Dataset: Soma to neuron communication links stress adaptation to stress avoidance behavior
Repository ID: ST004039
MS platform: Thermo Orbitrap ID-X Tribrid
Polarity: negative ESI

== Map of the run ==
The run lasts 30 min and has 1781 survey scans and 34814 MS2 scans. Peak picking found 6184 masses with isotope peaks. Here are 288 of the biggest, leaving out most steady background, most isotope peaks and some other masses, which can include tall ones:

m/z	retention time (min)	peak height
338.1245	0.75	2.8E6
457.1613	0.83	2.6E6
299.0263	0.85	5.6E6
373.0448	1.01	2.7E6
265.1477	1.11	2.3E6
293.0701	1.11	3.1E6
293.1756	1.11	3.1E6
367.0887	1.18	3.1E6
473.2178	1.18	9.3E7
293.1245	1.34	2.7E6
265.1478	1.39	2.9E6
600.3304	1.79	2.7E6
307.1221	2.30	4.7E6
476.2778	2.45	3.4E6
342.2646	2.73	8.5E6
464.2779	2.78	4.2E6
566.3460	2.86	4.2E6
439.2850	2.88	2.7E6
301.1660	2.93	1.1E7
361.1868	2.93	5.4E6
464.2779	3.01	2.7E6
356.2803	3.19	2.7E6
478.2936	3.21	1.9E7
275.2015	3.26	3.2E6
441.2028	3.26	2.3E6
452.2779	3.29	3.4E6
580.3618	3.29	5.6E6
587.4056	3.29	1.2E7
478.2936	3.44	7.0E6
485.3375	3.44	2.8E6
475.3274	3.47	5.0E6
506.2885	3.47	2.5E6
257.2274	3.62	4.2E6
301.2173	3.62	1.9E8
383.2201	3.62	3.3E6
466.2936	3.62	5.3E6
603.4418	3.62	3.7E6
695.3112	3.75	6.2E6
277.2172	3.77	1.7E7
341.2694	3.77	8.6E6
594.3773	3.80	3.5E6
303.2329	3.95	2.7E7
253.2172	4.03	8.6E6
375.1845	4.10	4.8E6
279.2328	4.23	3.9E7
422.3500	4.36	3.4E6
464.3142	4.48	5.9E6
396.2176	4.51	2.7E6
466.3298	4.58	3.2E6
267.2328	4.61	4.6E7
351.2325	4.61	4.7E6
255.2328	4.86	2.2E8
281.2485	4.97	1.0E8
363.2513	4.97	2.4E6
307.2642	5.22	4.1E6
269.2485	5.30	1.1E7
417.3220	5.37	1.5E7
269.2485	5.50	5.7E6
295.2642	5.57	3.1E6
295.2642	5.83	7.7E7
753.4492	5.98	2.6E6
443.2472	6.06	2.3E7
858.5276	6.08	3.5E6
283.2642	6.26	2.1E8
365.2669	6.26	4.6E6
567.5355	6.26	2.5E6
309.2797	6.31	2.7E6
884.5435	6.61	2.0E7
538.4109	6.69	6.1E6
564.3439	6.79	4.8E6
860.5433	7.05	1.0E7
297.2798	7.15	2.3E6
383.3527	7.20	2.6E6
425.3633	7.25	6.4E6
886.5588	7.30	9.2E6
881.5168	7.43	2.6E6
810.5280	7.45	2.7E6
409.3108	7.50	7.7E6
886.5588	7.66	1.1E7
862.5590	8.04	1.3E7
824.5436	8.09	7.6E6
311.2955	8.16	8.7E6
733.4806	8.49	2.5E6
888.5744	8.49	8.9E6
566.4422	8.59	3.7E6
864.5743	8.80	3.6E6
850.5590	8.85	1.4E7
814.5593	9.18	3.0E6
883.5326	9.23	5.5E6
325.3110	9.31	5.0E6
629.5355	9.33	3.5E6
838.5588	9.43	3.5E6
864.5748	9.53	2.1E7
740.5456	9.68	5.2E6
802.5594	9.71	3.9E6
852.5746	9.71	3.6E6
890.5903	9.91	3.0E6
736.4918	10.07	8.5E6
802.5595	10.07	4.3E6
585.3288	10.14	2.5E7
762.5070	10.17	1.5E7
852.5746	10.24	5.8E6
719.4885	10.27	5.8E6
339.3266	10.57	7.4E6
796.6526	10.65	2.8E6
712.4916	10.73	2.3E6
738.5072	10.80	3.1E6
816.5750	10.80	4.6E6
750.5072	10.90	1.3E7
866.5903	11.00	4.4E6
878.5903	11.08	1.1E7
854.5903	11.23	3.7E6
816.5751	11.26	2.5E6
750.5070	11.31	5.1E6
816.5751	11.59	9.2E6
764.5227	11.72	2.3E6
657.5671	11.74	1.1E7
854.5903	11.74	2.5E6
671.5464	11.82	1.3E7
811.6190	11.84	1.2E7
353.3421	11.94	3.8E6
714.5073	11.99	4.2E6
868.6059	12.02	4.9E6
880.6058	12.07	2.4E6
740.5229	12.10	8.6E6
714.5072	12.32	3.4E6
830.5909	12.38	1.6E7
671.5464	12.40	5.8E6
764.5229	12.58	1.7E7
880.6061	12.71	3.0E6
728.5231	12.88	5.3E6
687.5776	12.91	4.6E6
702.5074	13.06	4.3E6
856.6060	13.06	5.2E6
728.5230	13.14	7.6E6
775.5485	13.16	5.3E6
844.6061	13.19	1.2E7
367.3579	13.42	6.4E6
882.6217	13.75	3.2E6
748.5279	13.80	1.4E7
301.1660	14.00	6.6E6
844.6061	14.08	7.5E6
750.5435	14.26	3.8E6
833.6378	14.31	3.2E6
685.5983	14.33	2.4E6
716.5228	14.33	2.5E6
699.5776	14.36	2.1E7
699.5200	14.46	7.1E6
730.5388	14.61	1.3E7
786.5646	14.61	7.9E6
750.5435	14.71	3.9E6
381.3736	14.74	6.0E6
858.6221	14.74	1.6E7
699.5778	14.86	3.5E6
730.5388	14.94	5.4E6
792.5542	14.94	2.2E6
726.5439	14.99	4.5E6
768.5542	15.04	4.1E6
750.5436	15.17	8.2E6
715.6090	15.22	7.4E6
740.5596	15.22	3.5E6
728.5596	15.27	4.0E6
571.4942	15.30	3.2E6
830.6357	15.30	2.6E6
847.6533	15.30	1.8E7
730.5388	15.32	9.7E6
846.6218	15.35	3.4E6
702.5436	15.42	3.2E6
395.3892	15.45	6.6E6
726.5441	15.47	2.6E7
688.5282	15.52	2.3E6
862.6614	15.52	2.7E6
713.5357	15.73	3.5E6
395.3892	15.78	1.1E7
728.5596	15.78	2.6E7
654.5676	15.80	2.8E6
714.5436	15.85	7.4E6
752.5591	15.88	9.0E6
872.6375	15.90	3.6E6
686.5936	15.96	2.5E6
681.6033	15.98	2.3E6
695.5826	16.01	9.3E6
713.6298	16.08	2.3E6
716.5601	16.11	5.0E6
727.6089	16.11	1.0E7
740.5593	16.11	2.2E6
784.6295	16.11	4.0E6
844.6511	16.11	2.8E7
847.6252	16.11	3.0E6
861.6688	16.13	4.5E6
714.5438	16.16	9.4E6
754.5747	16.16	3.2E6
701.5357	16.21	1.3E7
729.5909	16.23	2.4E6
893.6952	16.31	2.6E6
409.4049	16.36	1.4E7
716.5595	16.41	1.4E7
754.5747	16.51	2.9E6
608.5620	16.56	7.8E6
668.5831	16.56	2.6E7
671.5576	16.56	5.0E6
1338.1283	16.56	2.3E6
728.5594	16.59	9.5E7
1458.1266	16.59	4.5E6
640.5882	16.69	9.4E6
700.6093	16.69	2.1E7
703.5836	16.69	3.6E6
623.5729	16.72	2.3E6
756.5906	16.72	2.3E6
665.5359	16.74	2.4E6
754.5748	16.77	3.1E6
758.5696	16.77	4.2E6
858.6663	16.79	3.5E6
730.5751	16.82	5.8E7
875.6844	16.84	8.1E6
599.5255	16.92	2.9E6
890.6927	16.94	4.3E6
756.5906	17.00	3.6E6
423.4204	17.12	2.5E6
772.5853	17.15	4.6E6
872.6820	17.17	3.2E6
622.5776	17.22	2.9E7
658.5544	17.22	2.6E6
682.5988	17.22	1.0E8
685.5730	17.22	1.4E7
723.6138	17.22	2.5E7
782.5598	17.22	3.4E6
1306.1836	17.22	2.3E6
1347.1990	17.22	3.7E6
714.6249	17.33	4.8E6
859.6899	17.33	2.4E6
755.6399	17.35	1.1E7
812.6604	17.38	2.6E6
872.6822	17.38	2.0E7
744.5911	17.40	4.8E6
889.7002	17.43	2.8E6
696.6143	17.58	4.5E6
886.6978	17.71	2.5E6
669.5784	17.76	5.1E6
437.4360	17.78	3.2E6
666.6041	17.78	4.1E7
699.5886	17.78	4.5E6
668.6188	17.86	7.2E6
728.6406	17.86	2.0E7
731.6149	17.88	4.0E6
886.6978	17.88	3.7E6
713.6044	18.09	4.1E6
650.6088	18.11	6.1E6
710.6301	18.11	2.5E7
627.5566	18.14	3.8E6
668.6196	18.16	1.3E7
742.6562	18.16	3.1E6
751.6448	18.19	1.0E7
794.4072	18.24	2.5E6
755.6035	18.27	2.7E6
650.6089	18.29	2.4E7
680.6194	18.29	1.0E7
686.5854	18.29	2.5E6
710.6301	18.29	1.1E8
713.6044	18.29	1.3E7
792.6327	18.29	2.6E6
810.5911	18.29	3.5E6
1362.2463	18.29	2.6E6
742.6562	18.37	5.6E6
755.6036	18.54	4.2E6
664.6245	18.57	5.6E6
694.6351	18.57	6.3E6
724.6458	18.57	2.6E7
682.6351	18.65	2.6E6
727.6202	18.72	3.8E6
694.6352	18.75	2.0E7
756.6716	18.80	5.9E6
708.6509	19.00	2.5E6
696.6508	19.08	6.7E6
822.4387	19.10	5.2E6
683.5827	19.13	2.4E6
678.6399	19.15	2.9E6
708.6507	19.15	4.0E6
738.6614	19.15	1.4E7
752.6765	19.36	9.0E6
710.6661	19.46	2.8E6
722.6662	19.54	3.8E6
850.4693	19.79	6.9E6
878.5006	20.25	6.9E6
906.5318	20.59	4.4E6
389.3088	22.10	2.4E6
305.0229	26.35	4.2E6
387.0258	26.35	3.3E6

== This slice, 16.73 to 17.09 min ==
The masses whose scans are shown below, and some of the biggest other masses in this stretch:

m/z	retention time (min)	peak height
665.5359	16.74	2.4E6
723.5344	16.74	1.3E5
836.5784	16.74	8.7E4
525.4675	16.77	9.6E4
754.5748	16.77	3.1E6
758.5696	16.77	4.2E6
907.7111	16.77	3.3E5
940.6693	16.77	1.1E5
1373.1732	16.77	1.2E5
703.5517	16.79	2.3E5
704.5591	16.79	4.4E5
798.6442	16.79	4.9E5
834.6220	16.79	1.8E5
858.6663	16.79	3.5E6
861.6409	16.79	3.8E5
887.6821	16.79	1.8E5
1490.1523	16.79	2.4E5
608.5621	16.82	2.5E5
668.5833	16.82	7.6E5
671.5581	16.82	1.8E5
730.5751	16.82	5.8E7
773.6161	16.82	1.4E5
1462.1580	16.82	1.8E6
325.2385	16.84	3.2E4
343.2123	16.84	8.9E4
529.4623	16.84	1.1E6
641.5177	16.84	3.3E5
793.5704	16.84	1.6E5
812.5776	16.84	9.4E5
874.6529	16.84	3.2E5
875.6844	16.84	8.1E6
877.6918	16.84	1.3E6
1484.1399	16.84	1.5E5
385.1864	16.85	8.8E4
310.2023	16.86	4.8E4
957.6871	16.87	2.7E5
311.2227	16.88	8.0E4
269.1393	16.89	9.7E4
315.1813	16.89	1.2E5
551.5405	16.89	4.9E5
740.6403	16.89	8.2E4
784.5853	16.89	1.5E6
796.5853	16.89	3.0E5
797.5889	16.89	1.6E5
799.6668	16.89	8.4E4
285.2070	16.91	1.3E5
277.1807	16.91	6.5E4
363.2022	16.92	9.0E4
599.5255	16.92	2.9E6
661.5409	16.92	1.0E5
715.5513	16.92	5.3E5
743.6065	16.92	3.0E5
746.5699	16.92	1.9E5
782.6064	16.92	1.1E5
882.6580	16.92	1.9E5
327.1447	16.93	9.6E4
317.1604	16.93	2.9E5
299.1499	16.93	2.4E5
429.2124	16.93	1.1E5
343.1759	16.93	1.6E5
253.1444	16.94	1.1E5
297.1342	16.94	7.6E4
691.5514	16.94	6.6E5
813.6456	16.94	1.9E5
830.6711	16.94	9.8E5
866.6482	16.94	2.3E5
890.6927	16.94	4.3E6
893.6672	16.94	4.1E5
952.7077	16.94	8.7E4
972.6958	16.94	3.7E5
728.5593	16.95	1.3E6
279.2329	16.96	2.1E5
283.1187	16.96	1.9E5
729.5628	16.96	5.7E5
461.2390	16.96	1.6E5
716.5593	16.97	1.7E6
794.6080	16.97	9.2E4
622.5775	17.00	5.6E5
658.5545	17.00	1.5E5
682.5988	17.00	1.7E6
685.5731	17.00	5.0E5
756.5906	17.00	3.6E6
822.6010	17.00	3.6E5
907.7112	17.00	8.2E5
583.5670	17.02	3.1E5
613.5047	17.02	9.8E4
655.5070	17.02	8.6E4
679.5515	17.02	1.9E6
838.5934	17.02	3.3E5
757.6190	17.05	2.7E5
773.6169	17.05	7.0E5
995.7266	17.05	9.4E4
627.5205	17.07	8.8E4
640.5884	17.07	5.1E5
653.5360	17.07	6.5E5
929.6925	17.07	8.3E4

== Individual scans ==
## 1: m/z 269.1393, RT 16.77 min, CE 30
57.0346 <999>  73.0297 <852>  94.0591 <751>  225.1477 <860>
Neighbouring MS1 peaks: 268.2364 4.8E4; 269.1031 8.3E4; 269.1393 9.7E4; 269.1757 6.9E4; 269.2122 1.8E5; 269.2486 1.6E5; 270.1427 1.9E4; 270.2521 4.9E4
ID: Best ion formula, uncertain: C14H21O5-. The spectrum may be mixed.
Assigned peaks:
  57.0346: C3H5O-
  73.0297: C3H5O2-

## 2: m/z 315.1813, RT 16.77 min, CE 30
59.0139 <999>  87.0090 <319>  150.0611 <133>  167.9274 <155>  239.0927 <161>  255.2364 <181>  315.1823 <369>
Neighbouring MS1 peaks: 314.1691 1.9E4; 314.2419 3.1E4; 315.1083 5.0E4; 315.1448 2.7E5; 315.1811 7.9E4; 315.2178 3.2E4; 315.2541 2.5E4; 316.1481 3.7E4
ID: The ion is C16H27O6-. This scan alone may not settle the call. The spectrum may be mixed.
Assigned peaks:
  59.0139: C2H3O2-
  87.0090: C3H3O3-
  315.1823: precursor

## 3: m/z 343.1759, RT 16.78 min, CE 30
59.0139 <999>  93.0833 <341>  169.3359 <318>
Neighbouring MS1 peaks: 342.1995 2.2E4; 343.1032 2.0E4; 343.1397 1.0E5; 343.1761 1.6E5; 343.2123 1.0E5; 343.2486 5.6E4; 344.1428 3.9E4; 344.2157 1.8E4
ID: The ion is C17H27O7-. This scan alone may not settle the call. The spectrum may be mixed.
Assigned peaks:
  59.0139: C2H3O2-

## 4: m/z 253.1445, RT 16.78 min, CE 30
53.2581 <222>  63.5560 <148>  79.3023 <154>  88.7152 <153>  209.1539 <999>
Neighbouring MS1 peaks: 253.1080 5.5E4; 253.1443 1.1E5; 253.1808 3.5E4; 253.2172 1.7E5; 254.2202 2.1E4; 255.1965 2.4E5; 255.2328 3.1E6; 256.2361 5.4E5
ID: C14H21O4-; most likely C14H22O4 as [M-H]-. No structure assigned. This scan alone may not settle the call. The spectrum may be mixed.
Assigned peaks:
  209.1539: C13H21O2- (loss of CO2)
Possible structures for C14H22O4 [M-H]- (probability):
  C=C1C(=O)OC(CCCCCCCC)C1C(=O)O 0.23
  4-methyl-2-octyl-5-oxo-2H-furan-3-carboxylic acid, CCCCCCCCC1OC(=O)C(C)=C1C(=O)O 0.03
  something else 0.74

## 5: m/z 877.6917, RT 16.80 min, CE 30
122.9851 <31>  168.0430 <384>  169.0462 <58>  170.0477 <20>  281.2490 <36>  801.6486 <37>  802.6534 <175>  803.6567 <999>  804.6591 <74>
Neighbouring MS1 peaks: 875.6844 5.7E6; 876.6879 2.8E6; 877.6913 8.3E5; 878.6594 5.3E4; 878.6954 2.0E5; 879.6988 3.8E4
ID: Best ion formula, uncertain: C48H96N2O9P-. What was isolated is the M+2 isotope of that ion.

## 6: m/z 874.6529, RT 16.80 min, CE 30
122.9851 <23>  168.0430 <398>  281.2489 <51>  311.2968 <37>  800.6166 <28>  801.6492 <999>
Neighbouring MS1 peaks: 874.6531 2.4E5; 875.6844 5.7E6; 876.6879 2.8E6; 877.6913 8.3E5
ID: The ion is C48H93NO10P-.

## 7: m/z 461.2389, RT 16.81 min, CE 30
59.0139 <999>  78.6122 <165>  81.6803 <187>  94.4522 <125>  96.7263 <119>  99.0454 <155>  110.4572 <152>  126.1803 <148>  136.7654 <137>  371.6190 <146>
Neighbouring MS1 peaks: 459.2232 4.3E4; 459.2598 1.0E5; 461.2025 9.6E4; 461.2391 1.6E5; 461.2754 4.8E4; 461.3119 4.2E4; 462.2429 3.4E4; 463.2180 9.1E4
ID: Best ion formula, uncertain: C22H37O10-. The spectrum may be mixed.

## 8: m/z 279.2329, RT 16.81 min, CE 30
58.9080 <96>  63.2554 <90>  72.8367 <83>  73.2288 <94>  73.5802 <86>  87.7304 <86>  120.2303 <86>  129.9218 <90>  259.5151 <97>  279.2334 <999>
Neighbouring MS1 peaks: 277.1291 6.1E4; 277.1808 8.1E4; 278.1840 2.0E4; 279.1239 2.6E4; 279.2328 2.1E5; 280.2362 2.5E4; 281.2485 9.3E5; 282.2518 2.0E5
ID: Best ion formula, uncertain: C18H31O2-. This scan alone may not settle the call.

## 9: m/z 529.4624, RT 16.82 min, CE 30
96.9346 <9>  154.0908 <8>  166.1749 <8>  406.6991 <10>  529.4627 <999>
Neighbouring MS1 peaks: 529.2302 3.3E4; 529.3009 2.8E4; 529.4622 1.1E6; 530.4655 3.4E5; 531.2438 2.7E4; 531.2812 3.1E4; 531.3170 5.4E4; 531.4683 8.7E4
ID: Best ion formula, uncertain: C35H61O3-. This scan alone may not settle the call.

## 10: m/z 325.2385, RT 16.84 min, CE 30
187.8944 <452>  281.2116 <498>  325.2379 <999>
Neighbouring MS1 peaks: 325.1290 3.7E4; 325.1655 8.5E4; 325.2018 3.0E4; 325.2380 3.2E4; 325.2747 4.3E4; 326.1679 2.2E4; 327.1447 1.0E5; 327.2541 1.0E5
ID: Best ion formula, uncertain: C19H33O4-. Another ion of the same compound would help confirm this. The spectrum may be mixed.
Assigned peaks:
  281.2116: C17H29O3- (loss of C2H4O)
  325.2379: precursor

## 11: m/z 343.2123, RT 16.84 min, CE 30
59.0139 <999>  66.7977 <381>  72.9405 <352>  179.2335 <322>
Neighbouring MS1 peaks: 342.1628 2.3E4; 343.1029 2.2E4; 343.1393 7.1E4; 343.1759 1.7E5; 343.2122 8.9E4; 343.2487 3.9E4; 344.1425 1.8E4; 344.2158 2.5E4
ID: The ion is C18H31O6-. This scan alone may not settle the call. The spectrum may be mixed.

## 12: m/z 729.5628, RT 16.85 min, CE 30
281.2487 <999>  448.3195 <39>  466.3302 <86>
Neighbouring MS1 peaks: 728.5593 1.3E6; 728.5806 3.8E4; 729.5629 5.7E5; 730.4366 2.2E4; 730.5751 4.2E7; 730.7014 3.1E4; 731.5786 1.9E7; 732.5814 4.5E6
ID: Probably PE O-36:2, C41H80NO7P, as [M-H]-. What was isolated is the M+1 isotope of that ion.

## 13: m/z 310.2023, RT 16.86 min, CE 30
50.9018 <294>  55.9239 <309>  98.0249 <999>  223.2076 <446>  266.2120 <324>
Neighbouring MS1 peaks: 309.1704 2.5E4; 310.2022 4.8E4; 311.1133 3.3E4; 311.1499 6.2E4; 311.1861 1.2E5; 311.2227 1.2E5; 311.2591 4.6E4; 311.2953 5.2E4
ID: Best ion formula, uncertain: C17H28NO4-.
Assigned peaks:
  98.0249: C4H4NO2-
  223.2076: C15H27O- (loss of C2HNO3)
  266.2120: C16H28NO2- (loss of CO2)

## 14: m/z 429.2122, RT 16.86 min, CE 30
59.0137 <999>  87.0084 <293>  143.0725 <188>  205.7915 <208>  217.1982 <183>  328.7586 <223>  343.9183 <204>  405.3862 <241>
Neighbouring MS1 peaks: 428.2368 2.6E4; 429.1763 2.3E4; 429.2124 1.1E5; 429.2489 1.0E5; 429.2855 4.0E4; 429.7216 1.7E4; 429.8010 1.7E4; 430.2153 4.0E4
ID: Best ion formula, uncertain: C21H33O9-. This scan alone may not settle the call. The spectrum may be mixed.
Assigned peaks:
  59.0137: C2H3O2-
  87.0084: C3H3O3-

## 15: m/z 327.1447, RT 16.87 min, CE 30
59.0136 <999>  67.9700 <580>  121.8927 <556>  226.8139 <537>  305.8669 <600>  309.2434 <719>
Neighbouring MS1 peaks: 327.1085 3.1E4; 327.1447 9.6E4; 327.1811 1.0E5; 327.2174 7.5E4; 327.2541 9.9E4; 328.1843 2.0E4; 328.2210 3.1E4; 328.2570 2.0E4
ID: Best ion formula, uncertain: C16H23O7-. This scan alone may not settle the call. The spectrum may be mixed.

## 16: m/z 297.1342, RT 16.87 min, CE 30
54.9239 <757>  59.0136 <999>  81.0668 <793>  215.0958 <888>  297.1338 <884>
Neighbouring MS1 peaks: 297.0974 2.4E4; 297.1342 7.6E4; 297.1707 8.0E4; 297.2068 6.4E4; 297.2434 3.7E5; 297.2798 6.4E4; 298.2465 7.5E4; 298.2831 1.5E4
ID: Best ion formula, uncertain: C15H21O6-. This scan alone may not settle the call. The spectrum may be mixed.

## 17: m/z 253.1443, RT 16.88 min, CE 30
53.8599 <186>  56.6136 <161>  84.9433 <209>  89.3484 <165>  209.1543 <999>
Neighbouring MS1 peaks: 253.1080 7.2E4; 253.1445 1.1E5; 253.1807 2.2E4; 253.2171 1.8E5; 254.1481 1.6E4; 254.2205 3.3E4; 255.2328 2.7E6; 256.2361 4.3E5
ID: The ion is C14H21O4-. The spectrum may be mixed.
Assigned peaks:
  209.1543: C13H21O2- (loss of CO2)
Possible structures for C14H22O4 [M-H]- (probability):
  C=C1C(=O)OC(CCCCCCCC)C1C(=O)O 0.12
  something else 0.88

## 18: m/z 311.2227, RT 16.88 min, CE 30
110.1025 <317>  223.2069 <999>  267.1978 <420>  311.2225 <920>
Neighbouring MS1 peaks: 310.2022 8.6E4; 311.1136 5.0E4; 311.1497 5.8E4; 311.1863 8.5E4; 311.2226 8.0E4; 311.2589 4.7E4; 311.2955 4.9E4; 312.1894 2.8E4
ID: Best ion formula, uncertain: C18H31O4-. The spectrum may be mixed.
Assigned peaks:
  223.2069: C15H27O- (loss of C3H4O3)
  311.2225: precursor

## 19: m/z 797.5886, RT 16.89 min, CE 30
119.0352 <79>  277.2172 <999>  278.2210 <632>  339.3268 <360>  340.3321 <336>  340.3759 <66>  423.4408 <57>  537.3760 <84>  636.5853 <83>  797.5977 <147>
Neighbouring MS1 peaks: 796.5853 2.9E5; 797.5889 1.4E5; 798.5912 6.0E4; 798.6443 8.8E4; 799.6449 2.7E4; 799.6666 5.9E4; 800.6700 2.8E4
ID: Probably PE 40:3, C45H84NO8P, as [M-H]-. What was isolated is the M+1 isotope of that ion.

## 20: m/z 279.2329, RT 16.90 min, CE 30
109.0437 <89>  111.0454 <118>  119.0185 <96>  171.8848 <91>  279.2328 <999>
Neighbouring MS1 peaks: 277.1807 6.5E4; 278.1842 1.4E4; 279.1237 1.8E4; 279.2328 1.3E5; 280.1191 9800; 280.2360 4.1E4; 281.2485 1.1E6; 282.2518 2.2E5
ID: Best ion formula, uncertain: C18H31O2-. Possibly formed in the source.

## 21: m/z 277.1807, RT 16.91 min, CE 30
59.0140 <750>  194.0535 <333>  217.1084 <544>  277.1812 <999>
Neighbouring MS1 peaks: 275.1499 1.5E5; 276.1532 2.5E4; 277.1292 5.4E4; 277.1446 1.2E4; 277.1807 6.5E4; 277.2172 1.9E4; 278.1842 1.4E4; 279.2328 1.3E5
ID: Best ion formula, uncertain: C17H25O3-. The spectrum may be mixed.

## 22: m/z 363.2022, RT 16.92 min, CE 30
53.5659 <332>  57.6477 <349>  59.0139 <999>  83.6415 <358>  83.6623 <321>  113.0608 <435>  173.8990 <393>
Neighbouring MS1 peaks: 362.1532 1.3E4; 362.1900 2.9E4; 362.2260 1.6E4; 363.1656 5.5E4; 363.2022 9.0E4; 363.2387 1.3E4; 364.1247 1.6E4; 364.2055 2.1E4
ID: Best ion formula, uncertain: C17H31O8-. Some main peaks are unassigned, so the spectrum may be mixed.

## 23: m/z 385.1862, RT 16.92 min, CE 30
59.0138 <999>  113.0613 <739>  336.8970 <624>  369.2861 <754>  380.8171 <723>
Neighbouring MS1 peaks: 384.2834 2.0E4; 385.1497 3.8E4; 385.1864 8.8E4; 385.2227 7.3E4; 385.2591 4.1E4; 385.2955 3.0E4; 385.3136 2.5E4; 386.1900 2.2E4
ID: Best ion formula, uncertain: C19H29O8-. The spectrum may be mixed.

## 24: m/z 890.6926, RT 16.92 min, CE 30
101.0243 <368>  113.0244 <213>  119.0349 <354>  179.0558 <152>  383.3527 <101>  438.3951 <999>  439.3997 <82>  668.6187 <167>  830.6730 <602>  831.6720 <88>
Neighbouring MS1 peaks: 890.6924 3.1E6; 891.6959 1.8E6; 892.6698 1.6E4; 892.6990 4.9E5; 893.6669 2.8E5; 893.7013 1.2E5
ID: C49H96NO12-; most likely C47H93NO10 as [M+CH3COO]-. No structure assigned.
Assigned peaks:
  101.0243: C4H5O3-
  113.0244: C5H5O3-
  119.0349: C4H7O4-
  179.0558: C6H11O6-
  383.3527: C24H47O3-
  438.3951: C27H52NO3-
  668.6187: C41H82NO5-
  830.6730: C47H92NO10- (loss of C2H4O2)

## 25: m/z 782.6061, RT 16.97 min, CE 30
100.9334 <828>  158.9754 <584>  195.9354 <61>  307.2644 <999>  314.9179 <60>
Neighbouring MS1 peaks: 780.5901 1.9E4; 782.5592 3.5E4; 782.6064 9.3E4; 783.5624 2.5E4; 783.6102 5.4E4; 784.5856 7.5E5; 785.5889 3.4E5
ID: C45H85NO7P-; most likely C45H86NO7P as [M-H]-. No structure assigned. Some main peaks are unassigned, so the spectrum may be mixed.

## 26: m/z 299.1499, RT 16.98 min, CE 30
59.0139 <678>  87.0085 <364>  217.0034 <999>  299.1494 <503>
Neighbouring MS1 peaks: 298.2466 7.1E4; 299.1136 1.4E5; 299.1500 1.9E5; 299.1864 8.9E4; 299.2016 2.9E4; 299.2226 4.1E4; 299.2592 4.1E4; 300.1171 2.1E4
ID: Best ion formula, uncertain: C15H23O6-. This scan alone may not settle the call. The spectrum may be mixed.
Assigned peaks:
  59.0139: C2H3O2-
  87.0085: C3H3O3-
  299.1494: precursor

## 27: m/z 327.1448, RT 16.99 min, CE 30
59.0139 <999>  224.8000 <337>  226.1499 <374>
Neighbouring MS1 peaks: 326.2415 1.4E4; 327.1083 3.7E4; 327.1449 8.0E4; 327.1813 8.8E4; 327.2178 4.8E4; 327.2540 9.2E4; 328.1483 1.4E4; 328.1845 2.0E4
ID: Best ion formula, uncertain: C16H23O7-. The spectrum may be mixed.
Assigned peaks:
  59.0139: C2H3O2-

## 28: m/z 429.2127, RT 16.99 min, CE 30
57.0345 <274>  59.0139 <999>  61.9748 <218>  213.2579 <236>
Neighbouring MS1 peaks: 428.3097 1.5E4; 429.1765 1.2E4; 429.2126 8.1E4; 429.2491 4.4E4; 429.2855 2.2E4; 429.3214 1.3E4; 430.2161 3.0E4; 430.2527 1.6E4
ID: Best ion formula, uncertain: C21H33O9-. This scan alone may not settle the call. The spectrum may be mixed.
Assigned peaks:
  57.0345: C3H5O-
  59.0139: C2H3O2-

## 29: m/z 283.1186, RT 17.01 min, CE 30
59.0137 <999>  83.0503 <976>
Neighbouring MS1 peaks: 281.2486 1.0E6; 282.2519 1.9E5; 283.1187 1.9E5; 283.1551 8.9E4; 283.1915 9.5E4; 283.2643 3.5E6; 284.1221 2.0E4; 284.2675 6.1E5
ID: The ion is C14H19O6-.
Assigned peaks:
  59.0137: C2H3O2-
  83.0503: C5H7O-

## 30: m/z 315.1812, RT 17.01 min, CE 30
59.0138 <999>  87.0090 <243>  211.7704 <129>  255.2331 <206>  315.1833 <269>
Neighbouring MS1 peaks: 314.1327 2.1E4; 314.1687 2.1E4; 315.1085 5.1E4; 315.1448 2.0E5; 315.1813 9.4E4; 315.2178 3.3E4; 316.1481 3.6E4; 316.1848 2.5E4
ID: Best ion formula, uncertain: C16H27O6-. The spectrum may be mixed.
Assigned peaks:
  59.0138: C2H3O2-
  87.0090: C3H3O3-
  315.1833: precursor

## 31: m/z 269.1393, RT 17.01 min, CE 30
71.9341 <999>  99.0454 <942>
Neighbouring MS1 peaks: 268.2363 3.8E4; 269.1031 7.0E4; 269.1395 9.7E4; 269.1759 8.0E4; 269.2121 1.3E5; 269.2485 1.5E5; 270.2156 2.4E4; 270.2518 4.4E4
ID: Best ion formula, uncertain: C14H21O5-. Another ion of the same compound would help confirm this. The spectrum may be mixed.

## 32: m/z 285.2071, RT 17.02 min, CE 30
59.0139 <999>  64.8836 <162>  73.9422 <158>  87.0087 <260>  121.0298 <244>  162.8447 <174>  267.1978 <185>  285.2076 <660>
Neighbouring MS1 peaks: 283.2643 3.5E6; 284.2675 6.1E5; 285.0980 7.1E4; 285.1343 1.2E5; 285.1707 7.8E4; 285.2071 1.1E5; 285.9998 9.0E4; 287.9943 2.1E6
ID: The ion is C16H29O4-.
Assigned peaks:
  59.0139: C2H3O2-
  87.0087: C3H3O3-
  121.0298: C7H5O2-
  285.2076: precursor

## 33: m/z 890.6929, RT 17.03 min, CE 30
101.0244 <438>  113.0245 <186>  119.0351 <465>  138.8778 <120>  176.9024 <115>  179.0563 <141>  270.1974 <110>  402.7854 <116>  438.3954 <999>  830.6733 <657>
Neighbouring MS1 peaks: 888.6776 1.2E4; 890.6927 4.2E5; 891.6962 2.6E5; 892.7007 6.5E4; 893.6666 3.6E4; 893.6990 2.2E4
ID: C49H96NO12-; most likely C47H93NO10 as [M+CH3COO]-. No structure assigned.
Assigned peaks:
  101.0244: C4H5O3-
  113.0245: C5H5O3-
  119.0351: C4H7O4-
  179.0563: C6H11O6-
  438.3954: C27H52NO3-
  830.6733: C47H92NO10- (loss of C2H4O2)

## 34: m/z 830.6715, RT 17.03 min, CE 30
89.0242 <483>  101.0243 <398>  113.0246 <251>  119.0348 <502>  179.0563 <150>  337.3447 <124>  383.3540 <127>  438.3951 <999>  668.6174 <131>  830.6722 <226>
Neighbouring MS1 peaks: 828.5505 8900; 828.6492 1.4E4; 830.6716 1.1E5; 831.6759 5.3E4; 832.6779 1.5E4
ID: Comes out with scan 24, and together they fit one molecule, C47H93NO10, as [M+CH3COO]- there and [M-H]- here. Lipid HexCer 41:0;O4 (C47H93NO10, [M-H]-); chains and positions are not fixed.
Assigned peaks:
  89.0242: C3H5O3-
  101.0243: C4H5O3-
  113.0246: C5H5O3-
  119.0348: C4H7O4-
  179.0563: C6H11O6-
  383.3540: C24H47O3-
  438.3951: C27H52NO3-
  830.6722: precursor

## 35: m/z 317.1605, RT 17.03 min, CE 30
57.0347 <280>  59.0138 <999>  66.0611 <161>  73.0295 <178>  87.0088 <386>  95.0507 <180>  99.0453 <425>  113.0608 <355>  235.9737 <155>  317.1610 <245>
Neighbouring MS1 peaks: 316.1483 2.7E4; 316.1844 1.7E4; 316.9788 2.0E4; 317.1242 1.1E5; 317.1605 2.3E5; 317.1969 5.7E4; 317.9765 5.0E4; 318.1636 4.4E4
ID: The ion is C15H25O7-.
Assigned peaks:
  57.0347: C3H5O-
  59.0138: C2H3O2-
  73.0295: C3H5O2-
  87.0088: C3H3O3-
  95.0507: C6H7O-
  99.0453: C5H7O2-
  113.0608: C6H9O2-
  317.1610: precursor

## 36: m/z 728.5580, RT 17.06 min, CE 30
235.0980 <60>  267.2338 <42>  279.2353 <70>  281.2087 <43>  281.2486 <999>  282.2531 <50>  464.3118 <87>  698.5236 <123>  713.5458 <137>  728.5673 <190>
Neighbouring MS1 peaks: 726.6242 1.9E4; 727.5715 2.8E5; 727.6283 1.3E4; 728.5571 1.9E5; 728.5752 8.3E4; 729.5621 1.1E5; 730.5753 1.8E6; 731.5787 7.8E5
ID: C41H79NO7P-; most likely C41H80NO7P as [M-H]-. No structure assigned.
Assigned peaks:
  235.0980: C13H15O4-
  267.2338: C17H31O2-
  281.2486: C18H33O2-
  698.5236: C40H75O7P-•
  728.5673: precursor

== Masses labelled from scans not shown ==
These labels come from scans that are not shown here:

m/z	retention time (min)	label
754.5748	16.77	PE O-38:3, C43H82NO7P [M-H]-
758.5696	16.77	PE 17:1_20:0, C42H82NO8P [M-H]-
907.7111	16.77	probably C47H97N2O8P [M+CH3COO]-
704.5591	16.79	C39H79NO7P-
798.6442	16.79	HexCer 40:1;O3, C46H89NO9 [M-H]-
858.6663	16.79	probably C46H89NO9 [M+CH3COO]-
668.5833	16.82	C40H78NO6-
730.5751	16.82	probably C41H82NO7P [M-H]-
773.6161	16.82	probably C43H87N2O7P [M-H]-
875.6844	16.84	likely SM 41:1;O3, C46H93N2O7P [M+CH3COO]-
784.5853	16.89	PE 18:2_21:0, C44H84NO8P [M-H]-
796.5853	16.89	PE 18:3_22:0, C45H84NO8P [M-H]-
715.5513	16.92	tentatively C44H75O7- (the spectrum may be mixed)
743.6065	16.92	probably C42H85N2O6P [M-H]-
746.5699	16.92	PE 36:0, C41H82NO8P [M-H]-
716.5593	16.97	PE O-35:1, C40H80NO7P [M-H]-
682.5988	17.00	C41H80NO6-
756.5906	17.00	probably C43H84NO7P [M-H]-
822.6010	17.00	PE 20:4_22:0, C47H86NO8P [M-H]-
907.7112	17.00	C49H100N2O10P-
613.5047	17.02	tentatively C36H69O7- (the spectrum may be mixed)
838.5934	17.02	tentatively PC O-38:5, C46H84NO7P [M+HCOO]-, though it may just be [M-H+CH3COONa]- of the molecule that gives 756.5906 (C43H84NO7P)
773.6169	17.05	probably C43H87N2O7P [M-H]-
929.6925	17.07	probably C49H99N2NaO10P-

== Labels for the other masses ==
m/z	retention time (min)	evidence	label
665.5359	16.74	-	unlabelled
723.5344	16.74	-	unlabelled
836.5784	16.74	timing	probably [M-H+CH3COONa]- of the molecule that gives 754.5748 (PE O-38:3)
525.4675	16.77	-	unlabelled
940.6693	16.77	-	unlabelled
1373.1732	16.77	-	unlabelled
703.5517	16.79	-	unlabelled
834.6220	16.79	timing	probably [M+Cl]- of the molecule that gives 798.6442 (HexCer 40:1;O3)
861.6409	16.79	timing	probably [M+NO3]- of the molecule that gives 798.6442 (HexCer 40:1;O3)
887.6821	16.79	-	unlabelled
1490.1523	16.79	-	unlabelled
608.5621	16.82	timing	probably [M-H]- of the molecule that gives 668.5833 (C38H75NO4)
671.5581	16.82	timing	probably [M+NO3]- of the molecule that gives 668.5833 (C38H75NO4)
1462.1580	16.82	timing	probably [2M-H]- of the molecule that gives 730.5751 (C41H82NO7P)
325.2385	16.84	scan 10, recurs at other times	tentatively C19H33O4- (the spectrum may be mixed) (perhaps background, or a peak's tail)
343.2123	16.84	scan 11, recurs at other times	probably C18H31O6- (the spectrum may be mixed) (perhaps background, or a peak's tail)
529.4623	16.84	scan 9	tentatively C35H61O3-
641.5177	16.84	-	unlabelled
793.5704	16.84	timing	probably [M+NO3]- of the molecule that gives 730.5751 (C41H82NO7P)
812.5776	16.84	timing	probably [M-H+CH3COONa]- of the molecule that gives 730.5751 (C41H82NO7P)
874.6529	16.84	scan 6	probably C48H93NO10P-
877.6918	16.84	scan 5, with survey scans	probably an isotope peak of 875.6844
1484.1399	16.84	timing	probably [2M+Na-2H]- of the molecule that gives 730.5751 (C41H82NO7P)
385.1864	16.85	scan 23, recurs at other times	tentatively C19H29O8- (the spectrum may be mixed) (perhaps background, or a peak's tail)
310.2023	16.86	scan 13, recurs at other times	tentatively C17H28NO4- (perhaps background, or a peak's tail)
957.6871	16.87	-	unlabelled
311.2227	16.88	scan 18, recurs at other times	tentatively C18H31O4- (the spectrum may be mixed) (perhaps background, or a peak's tail)
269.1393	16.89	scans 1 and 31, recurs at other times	tentatively C14H21O5- (the spectrum may be mixed) (perhaps background, or a peak's tail)
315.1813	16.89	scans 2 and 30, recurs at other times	probably C16H27O6- (the spectrum may be mixed) (perhaps background, or a peak's tail)
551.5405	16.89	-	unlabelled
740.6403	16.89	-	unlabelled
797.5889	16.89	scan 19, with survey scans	probably an isotope peak of 796.5853
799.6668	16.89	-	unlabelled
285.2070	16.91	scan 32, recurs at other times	C16H29O4- (perhaps background, or a peak's tail)
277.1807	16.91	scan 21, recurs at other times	tentatively C17H25O3- (the spectrum may be mixed) (perhaps background, or a peak's tail)
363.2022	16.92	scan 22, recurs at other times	tentatively C17H31O8- (the spectrum may be mixed) (perhaps background, or a peak's tail)
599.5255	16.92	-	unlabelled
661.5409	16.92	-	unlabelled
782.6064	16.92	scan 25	probably C45H86NO7P [M-H]- (the spectrum may be mixed)
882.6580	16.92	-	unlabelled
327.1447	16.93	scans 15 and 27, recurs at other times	tentatively C16H23O7- (the spectrum may be mixed) (perhaps background, or a peak's tail)
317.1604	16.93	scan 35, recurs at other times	C15H25O7- (perhaps background, or a peak's tail)
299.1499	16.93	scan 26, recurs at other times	tentatively C15H23O6- (the spectrum may be mixed) (perhaps background, or a peak's tail)
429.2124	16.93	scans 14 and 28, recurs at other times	tentatively C21H33O9- (the spectrum may be mixed) (perhaps background, or a peak's tail)
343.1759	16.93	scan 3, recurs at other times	probably C17H27O7- (the spectrum may be mixed) (perhaps background, or a peak's tail)
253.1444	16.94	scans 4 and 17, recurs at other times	probably C14H22O4 [M-H]- (the spectrum may be mixed) (perhaps background, or a peak's tail)
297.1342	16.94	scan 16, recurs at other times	tentatively C15H21O6- (the spectrum may be mixed) (perhaps background, or a peak's tail)
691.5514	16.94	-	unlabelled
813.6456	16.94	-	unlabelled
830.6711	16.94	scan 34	HexCer 41:0;O4, C47H93NO10 [M-H]-
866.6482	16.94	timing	probably [M+Cl]- of the molecule that gives 830.6711 (HexCer 41:0;O4)
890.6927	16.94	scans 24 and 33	probably C47H93NO10 [M+CH3COO]-
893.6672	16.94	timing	probably [M+NO3]- of the molecule that gives 830.6711 (HexCer 41:0;O4)
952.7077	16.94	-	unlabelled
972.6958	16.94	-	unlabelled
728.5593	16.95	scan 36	probably C41H80NO7P [M-H]-
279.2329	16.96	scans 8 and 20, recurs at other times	tentatively C18H31O2- (perhaps background, or a peak's tail)
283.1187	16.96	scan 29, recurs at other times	C14H19O6- (perhaps background, or a peak's tail)
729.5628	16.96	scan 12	perhaps an isotope peak of C41H79NO7P-
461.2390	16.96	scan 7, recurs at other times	tentatively C22H37O10- (the spectrum may be mixed) (perhaps background, or a peak's tail)
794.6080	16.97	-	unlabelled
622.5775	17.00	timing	probably [M-H]- of the molecule that gives 682.5988 (C39H77NO4)
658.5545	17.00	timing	probably [M+Cl]- of the molecule that gives 682.5988 (C39H77NO4)
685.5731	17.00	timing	probably [M+NO3]- of the molecule that gives 682.5988 (C39H77NO4)
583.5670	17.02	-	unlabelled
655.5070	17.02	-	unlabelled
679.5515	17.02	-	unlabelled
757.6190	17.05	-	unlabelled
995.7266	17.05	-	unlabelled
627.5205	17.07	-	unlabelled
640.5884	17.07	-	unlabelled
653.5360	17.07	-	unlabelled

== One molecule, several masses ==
- At 16.77 min, 2 masses probably come from one molecule, PE O-38:3 (C43H82NO7P): 754.5748 [M-H]- and 836.5784 [M-H+CH3COONa]-.
- At 16.79 min, 3 masses probably come from one molecule, HexCer 40:1;O3 (C46H89NO9): 798.6442 [M-H]-, 834.6220 [M+Cl]- and 861.6409 [M+NO3]-.
- At 16.82 min, 5 masses probably come from one molecule, C41H82NO7P: 730.5751 [M-H]-, 793.5704 [M+NO3]-, 812.5776 [M-H+CH3COONa]-, 1462.1580 [2M-H]- and 1484.1399 [2M+Na-2H]-.
- At 16.82 min, 3 masses probably come from one molecule, C38H75NO4: 668.5833 [M+CH3COO]-, 608.5621 [M-H]- and 671.5581 [M+NO3]-.
- At 16.94 min, 3 masses probably come from one molecule, HexCer 41:0;O4 (C47H93NO10): 830.6711 [M-H]-, 866.6482 [M+Cl]- and 893.6672 [M+NO3]-.
- At 17.00 min, 4 masses probably come from one molecule, C39H77NO4: 682.5988 [M+CH3COO]-, 622.5775 [M-H]-, 658.5545 [M+Cl]- and 685.5731 [M+NO3]-.